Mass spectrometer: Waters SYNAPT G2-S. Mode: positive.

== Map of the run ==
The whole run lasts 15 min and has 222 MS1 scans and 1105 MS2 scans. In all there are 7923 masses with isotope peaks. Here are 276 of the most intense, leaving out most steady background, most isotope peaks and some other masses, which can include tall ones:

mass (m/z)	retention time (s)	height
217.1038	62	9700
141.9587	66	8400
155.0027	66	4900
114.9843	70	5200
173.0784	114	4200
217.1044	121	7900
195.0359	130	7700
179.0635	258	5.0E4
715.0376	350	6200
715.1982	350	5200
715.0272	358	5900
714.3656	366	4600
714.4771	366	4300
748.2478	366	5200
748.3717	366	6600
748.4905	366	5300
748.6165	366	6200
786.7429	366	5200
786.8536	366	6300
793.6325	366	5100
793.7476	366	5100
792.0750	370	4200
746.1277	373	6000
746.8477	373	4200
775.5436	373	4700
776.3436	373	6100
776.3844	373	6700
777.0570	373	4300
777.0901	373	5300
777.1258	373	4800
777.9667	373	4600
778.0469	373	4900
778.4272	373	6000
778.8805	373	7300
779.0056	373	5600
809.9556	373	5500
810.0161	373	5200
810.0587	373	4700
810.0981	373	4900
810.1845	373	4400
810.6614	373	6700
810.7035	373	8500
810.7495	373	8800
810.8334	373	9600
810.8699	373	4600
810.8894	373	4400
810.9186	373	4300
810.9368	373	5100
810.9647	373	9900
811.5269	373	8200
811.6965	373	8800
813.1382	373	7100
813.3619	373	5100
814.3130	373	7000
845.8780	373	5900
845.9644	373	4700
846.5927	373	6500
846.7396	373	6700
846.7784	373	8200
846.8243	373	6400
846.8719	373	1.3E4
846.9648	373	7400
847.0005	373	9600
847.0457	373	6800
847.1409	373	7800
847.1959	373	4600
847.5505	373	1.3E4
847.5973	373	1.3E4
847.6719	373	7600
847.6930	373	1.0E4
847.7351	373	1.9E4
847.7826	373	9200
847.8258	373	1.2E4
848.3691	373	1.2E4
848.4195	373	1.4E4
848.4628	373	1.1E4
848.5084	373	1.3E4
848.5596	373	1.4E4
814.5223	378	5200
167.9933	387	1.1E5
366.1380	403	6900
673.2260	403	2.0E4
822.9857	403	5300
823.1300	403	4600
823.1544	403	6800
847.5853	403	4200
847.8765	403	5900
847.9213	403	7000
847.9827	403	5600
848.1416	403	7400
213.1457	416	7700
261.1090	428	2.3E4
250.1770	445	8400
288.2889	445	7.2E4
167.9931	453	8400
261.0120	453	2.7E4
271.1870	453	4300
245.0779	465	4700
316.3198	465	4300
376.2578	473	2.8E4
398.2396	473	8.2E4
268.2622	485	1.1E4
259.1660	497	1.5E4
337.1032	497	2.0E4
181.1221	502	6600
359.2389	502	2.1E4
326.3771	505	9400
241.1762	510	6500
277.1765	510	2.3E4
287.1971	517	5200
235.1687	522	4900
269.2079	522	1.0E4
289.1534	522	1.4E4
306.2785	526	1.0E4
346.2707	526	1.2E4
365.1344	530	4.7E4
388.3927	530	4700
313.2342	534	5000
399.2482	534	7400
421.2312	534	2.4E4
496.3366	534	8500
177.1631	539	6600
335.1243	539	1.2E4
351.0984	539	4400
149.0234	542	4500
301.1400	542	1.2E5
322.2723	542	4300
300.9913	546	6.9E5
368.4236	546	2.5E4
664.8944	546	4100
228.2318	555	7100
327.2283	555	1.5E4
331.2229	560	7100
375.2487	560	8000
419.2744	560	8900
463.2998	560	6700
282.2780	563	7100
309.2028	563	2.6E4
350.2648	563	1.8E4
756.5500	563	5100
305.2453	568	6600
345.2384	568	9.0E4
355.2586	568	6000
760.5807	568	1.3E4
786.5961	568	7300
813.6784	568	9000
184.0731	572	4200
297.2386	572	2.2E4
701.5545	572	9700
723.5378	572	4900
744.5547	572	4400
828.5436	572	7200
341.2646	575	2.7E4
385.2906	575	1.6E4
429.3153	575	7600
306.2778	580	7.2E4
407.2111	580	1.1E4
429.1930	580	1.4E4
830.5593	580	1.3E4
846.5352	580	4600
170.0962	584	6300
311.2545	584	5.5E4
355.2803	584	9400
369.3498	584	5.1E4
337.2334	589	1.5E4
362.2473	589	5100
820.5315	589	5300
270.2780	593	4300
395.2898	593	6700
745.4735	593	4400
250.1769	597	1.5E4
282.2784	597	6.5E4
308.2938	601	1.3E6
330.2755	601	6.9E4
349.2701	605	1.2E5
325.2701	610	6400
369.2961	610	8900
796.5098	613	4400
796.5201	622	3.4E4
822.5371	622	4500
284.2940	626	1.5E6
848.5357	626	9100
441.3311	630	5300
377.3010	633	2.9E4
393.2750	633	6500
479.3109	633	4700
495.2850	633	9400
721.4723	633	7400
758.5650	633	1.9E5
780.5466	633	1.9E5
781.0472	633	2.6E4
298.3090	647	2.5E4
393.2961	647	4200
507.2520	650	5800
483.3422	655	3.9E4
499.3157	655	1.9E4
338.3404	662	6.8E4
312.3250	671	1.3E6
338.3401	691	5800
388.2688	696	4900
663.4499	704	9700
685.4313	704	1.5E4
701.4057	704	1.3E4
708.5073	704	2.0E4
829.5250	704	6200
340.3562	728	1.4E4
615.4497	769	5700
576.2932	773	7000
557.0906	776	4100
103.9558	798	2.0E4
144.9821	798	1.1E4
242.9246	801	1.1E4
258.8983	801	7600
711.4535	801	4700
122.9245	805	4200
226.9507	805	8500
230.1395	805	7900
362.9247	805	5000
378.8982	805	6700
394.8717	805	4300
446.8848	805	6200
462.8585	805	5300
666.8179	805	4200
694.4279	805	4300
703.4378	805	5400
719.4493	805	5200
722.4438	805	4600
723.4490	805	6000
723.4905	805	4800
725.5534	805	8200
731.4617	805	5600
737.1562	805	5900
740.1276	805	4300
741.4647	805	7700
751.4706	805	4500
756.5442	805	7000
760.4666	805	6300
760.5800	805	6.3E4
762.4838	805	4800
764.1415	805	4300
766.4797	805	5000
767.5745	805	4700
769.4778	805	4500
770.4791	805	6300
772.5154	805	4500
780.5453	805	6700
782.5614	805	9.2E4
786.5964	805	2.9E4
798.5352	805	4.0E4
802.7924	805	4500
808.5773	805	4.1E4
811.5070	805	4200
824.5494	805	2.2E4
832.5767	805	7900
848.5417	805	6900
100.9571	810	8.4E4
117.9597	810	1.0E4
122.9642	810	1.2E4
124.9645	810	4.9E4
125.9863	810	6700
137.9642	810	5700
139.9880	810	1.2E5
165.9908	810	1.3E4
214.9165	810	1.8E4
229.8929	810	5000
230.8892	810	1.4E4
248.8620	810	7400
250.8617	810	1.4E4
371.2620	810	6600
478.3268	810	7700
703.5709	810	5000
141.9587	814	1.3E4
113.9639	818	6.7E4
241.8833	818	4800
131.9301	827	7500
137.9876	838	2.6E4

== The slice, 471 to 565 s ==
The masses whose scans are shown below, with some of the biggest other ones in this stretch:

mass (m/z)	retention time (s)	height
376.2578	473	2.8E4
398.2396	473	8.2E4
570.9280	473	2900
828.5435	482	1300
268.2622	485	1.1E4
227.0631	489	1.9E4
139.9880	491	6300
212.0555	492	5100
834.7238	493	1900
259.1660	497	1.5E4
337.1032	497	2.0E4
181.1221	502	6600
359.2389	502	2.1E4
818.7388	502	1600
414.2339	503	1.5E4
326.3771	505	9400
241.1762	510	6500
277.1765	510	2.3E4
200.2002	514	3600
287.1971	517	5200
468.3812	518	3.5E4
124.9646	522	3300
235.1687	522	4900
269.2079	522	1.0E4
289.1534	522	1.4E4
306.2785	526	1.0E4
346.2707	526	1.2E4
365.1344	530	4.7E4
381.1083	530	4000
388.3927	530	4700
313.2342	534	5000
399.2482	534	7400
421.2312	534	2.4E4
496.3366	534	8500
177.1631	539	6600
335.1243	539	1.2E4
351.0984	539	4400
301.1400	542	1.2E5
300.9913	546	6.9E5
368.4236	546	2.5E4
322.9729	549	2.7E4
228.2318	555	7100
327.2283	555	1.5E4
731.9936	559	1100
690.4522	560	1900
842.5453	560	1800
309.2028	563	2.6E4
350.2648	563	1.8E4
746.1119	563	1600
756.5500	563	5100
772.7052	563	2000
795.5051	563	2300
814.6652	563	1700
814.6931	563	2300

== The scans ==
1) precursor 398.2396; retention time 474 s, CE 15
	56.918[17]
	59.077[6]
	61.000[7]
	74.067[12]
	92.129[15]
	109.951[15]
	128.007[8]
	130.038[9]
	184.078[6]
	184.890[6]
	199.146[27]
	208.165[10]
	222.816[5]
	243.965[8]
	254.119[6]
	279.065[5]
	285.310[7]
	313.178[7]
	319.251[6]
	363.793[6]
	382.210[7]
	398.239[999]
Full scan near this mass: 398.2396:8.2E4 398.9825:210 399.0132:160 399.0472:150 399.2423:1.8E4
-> The ion is C21H33N3NaO3+. This ion alone may not settle the call.

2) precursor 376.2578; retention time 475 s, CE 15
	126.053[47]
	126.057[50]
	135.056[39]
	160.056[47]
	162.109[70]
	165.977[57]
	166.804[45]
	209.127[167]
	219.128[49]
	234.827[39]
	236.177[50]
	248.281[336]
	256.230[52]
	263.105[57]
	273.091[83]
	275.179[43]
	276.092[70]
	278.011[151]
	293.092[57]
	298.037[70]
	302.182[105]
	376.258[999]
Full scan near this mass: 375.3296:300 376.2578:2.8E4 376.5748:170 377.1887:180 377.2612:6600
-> The ion is C21H34N3O3+. This scan alone may not settle the call.

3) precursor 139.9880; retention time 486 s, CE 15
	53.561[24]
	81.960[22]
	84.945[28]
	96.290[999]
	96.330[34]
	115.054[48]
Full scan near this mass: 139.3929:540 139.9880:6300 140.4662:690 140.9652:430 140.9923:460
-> Reads as inorganic or metal-containing ion. This scan alone may not settle the call. The spectrum may be mixed.

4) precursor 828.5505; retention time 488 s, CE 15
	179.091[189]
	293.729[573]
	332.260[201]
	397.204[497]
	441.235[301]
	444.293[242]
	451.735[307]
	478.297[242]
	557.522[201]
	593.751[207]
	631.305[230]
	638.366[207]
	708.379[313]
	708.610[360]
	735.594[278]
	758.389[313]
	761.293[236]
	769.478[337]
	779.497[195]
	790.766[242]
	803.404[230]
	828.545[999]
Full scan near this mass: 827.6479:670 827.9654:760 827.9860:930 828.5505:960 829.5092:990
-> Mass differences fit C3H9N to 769.478. No formula scored well. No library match. The spectrum may be mixed.

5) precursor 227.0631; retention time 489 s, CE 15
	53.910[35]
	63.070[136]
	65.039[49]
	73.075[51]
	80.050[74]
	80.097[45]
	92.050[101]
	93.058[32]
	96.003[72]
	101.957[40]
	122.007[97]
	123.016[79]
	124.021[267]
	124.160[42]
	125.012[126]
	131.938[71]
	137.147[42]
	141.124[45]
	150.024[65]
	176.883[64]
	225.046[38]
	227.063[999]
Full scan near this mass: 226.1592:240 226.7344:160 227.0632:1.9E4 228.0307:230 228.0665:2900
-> Tentative composition C13H11N2S+.

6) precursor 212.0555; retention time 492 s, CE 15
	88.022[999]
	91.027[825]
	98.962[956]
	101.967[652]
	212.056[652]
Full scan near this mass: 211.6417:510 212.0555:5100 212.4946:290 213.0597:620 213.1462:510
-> Tentatively benzyl N,N-dimethylcarbamodithioate, CN(C)C(=S)SCc1ccccc1 (C10H13NS2, [M+H]+). Much of the strong signal is not assigned to this ion.

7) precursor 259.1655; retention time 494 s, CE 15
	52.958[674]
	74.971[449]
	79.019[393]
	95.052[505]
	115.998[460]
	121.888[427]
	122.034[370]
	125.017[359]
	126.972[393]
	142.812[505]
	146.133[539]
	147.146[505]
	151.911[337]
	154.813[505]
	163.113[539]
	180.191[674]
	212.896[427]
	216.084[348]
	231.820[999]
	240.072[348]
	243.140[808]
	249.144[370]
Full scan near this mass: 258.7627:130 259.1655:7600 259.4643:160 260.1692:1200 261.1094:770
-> No formula scored well. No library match.

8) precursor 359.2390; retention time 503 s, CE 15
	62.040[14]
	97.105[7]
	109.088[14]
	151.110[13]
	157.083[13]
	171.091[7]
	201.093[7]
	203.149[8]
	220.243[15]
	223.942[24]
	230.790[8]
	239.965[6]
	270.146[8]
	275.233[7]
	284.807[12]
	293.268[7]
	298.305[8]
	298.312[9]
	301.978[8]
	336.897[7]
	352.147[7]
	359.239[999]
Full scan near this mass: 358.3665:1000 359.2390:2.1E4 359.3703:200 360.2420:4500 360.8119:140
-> The ion is C17H36NaO6+. This ion alone may not settle the call.

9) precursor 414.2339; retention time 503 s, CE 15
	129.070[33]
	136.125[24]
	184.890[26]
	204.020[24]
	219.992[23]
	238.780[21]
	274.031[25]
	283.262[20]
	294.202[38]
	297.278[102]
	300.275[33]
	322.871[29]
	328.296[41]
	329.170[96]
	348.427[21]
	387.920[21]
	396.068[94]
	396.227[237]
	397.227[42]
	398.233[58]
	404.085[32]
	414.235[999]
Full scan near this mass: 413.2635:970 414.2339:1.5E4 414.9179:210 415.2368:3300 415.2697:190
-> Mass differences fit H2O to 396.227. No formula scored well. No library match.

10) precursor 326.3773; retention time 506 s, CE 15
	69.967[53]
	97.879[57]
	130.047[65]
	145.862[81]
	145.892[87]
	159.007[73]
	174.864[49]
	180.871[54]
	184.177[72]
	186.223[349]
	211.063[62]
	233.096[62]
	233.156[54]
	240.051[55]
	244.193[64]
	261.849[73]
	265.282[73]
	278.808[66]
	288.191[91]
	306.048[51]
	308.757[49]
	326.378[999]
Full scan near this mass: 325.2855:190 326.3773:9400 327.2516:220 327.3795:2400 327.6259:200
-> [M]+ of C22H48N; a weak lead is Didecyl-dimethylammonium, CCCCCCCCCC[N+](C)(C)CCCCCCCCCC or something close to it.

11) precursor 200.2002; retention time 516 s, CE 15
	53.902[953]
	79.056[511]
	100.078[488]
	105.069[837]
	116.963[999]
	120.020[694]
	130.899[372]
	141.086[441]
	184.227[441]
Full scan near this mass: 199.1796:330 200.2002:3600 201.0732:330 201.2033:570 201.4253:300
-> Tentative composition C12H26NO+. Much of the strong signal is not assigned to this ion.

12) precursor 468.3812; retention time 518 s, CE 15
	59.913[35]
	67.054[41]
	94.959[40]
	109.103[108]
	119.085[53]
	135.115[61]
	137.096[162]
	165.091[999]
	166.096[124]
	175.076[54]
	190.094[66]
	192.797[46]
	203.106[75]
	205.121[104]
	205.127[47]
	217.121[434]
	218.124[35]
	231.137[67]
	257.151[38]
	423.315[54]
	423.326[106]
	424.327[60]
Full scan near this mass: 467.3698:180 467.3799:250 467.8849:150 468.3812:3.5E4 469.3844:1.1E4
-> Tentative composition C31H50NO2+.
Peak formulas, by exact mass:
423.326 C29H43O2+ (C2H7N lost)
231.137 C15H19O2+
217.121 C14H17O2+
205.121 C13H17O2+
203.106 C13H15O2+
175.076 C11H11O2+
165.091 C10H13O2+
137.096 C9H13O+
119.085 C9H11+
67.054 C5H7+

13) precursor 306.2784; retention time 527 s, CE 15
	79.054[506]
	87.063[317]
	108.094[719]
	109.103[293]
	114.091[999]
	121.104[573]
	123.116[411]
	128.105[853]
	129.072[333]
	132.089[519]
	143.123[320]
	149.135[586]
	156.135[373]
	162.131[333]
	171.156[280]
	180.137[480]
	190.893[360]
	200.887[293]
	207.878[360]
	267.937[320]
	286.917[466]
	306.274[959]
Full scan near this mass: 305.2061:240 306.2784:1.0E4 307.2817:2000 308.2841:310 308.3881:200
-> Tentative composition C20H36NO+. Much of the strong signal is not assigned to this ion.

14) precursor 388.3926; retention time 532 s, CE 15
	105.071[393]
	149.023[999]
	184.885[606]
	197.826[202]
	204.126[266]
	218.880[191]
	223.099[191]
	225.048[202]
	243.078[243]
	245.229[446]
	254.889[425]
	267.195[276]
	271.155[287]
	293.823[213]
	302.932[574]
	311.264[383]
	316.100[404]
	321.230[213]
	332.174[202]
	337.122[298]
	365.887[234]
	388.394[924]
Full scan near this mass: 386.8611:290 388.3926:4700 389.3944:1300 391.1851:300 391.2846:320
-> Tentative composition C27H50N+. Much of the strong signal is not assigned to this ion.

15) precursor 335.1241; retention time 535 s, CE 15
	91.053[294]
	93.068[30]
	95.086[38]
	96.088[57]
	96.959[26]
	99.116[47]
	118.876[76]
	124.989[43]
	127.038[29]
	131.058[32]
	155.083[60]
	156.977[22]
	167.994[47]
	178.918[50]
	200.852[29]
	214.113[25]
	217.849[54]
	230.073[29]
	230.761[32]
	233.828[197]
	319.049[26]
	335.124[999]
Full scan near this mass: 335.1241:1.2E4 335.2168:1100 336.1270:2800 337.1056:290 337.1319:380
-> Tentative composition C19H20NaO4+.

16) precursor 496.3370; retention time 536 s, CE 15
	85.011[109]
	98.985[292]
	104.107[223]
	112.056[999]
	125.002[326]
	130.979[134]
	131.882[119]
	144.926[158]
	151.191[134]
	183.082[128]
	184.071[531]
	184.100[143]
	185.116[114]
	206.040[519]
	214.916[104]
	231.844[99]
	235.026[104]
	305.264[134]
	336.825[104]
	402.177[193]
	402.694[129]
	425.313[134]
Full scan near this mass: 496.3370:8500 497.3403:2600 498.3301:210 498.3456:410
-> Tentative composition C24H51NO7P+.

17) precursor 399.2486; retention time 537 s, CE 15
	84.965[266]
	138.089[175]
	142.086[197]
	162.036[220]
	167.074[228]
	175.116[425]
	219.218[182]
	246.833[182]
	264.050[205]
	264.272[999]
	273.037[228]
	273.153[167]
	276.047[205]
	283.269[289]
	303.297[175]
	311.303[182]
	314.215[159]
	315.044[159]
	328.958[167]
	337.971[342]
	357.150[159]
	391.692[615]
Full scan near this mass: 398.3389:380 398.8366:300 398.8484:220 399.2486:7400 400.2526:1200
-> Tentative composition C18H40O7P+. This scan alone may not settle the call. Much of the strong signal is not assigned to this ion.

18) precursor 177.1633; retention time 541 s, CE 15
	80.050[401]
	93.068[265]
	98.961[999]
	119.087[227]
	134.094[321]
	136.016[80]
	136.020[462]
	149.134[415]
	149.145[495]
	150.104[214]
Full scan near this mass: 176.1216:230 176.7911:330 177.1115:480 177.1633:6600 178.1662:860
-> Mass differences fit C2H4 to 149.134. No formula scored well. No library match.

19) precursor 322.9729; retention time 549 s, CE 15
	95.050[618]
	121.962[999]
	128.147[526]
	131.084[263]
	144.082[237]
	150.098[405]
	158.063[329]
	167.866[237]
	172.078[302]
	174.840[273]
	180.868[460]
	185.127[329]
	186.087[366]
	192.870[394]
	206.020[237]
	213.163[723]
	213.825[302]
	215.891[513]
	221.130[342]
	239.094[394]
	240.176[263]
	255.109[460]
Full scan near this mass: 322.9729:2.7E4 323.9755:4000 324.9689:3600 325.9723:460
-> Tentative composition C14H8N2NaS3+. This ion alone may not settle the call. Much of the strong signal is not assigned to this ion.

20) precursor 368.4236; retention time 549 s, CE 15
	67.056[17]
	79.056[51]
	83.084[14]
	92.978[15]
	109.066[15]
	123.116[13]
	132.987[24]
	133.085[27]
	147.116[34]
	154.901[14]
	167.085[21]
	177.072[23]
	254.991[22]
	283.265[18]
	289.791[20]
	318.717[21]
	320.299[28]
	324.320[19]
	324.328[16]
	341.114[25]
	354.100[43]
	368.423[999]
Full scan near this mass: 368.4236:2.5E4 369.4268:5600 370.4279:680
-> Tentative composition C25H54N+.

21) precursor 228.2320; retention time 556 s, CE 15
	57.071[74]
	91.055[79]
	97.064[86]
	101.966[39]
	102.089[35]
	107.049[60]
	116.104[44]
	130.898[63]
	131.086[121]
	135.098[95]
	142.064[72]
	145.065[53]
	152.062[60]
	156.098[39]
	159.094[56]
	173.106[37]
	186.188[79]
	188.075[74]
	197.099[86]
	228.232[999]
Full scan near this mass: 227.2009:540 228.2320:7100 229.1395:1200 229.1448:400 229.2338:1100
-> Tentative composition C14H30NO+. The call may need more than this one scan.

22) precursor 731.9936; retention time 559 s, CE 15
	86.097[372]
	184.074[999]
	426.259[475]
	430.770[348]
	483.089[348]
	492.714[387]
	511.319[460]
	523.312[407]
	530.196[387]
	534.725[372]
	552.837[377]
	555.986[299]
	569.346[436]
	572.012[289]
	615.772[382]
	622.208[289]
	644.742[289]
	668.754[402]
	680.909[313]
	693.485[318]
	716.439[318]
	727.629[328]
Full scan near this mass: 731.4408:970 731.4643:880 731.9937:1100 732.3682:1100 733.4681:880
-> No formula scored well. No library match. The spectrum may be mixed.

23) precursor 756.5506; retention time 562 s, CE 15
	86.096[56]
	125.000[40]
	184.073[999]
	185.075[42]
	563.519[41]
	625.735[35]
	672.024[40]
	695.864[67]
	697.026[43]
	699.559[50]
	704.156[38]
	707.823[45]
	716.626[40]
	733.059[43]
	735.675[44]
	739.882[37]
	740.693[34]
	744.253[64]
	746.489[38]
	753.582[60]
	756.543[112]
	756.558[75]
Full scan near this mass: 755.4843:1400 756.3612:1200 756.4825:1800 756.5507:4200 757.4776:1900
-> C42H79NO8P+; most likely C42H78NO8P as [M+H]+. No structure assigned. The spectrum may be mixed.
Peak formulas, by exact mass:
756.558 C42H79NO8P+ (precursor)
184.073 C5H15NO4P+
125.000 C2H6O4P+
86.096 C5H12N+

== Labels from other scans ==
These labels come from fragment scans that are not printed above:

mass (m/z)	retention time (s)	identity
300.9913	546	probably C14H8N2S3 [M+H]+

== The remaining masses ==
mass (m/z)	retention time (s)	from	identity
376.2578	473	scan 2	probably C21H34N3O3+
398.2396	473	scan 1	probably C21H33N3NaO3+
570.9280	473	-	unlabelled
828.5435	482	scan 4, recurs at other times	unlabelled (perhaps background, or a peak's tail)
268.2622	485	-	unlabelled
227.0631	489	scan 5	tentatively C13H11N2S+
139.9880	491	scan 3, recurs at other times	probably an inorganic or metal-containing ion (perhaps background, or a peak's tail)
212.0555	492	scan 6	tentatively benzyl N,N-dimethylcarbamodithioate, C10H13NS2 [M+H]+ (the spectrum may be mixed)
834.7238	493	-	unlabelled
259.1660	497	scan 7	unlabelled
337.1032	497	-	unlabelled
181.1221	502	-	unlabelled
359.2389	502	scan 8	probably C17H36NaO6+
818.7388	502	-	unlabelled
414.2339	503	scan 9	unlabelled
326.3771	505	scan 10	tentatively Didecyl-dimethylammonium or an isomer, C22H48N [M]+, usually a lab contaminant
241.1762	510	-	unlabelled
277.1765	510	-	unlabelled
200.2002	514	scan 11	tentatively C12H26NO+ (the spectrum may be mixed)
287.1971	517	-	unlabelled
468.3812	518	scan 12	tentatively C31H50NO2+
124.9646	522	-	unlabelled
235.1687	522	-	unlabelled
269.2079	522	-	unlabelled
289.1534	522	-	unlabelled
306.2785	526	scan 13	tentatively C20H36NO+ (the spectrum may be mixed)
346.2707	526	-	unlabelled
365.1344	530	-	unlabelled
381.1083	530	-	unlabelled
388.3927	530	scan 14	tentatively C27H50N+ (the spectrum may be mixed)
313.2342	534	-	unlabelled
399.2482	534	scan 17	tentatively C18H40O7P+ (the spectrum may be mixed)
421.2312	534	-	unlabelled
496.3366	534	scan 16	tentatively C24H51NO7P+
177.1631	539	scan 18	unlabelled
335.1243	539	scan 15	tentatively C19H20NaO4+
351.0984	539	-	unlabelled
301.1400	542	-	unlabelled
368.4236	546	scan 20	tentatively C25H54N+
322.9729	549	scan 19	tentatively C14H8N2NaS3+ (the spectrum may be mixed)
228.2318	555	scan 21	tentatively C14H30NO+
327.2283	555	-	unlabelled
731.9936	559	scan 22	unlabelled
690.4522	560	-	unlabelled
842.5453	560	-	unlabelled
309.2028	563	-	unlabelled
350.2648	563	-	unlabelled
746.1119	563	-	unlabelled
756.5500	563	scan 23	probably C42H78NO8P [M+H]+ (the spectrum may be mixed)
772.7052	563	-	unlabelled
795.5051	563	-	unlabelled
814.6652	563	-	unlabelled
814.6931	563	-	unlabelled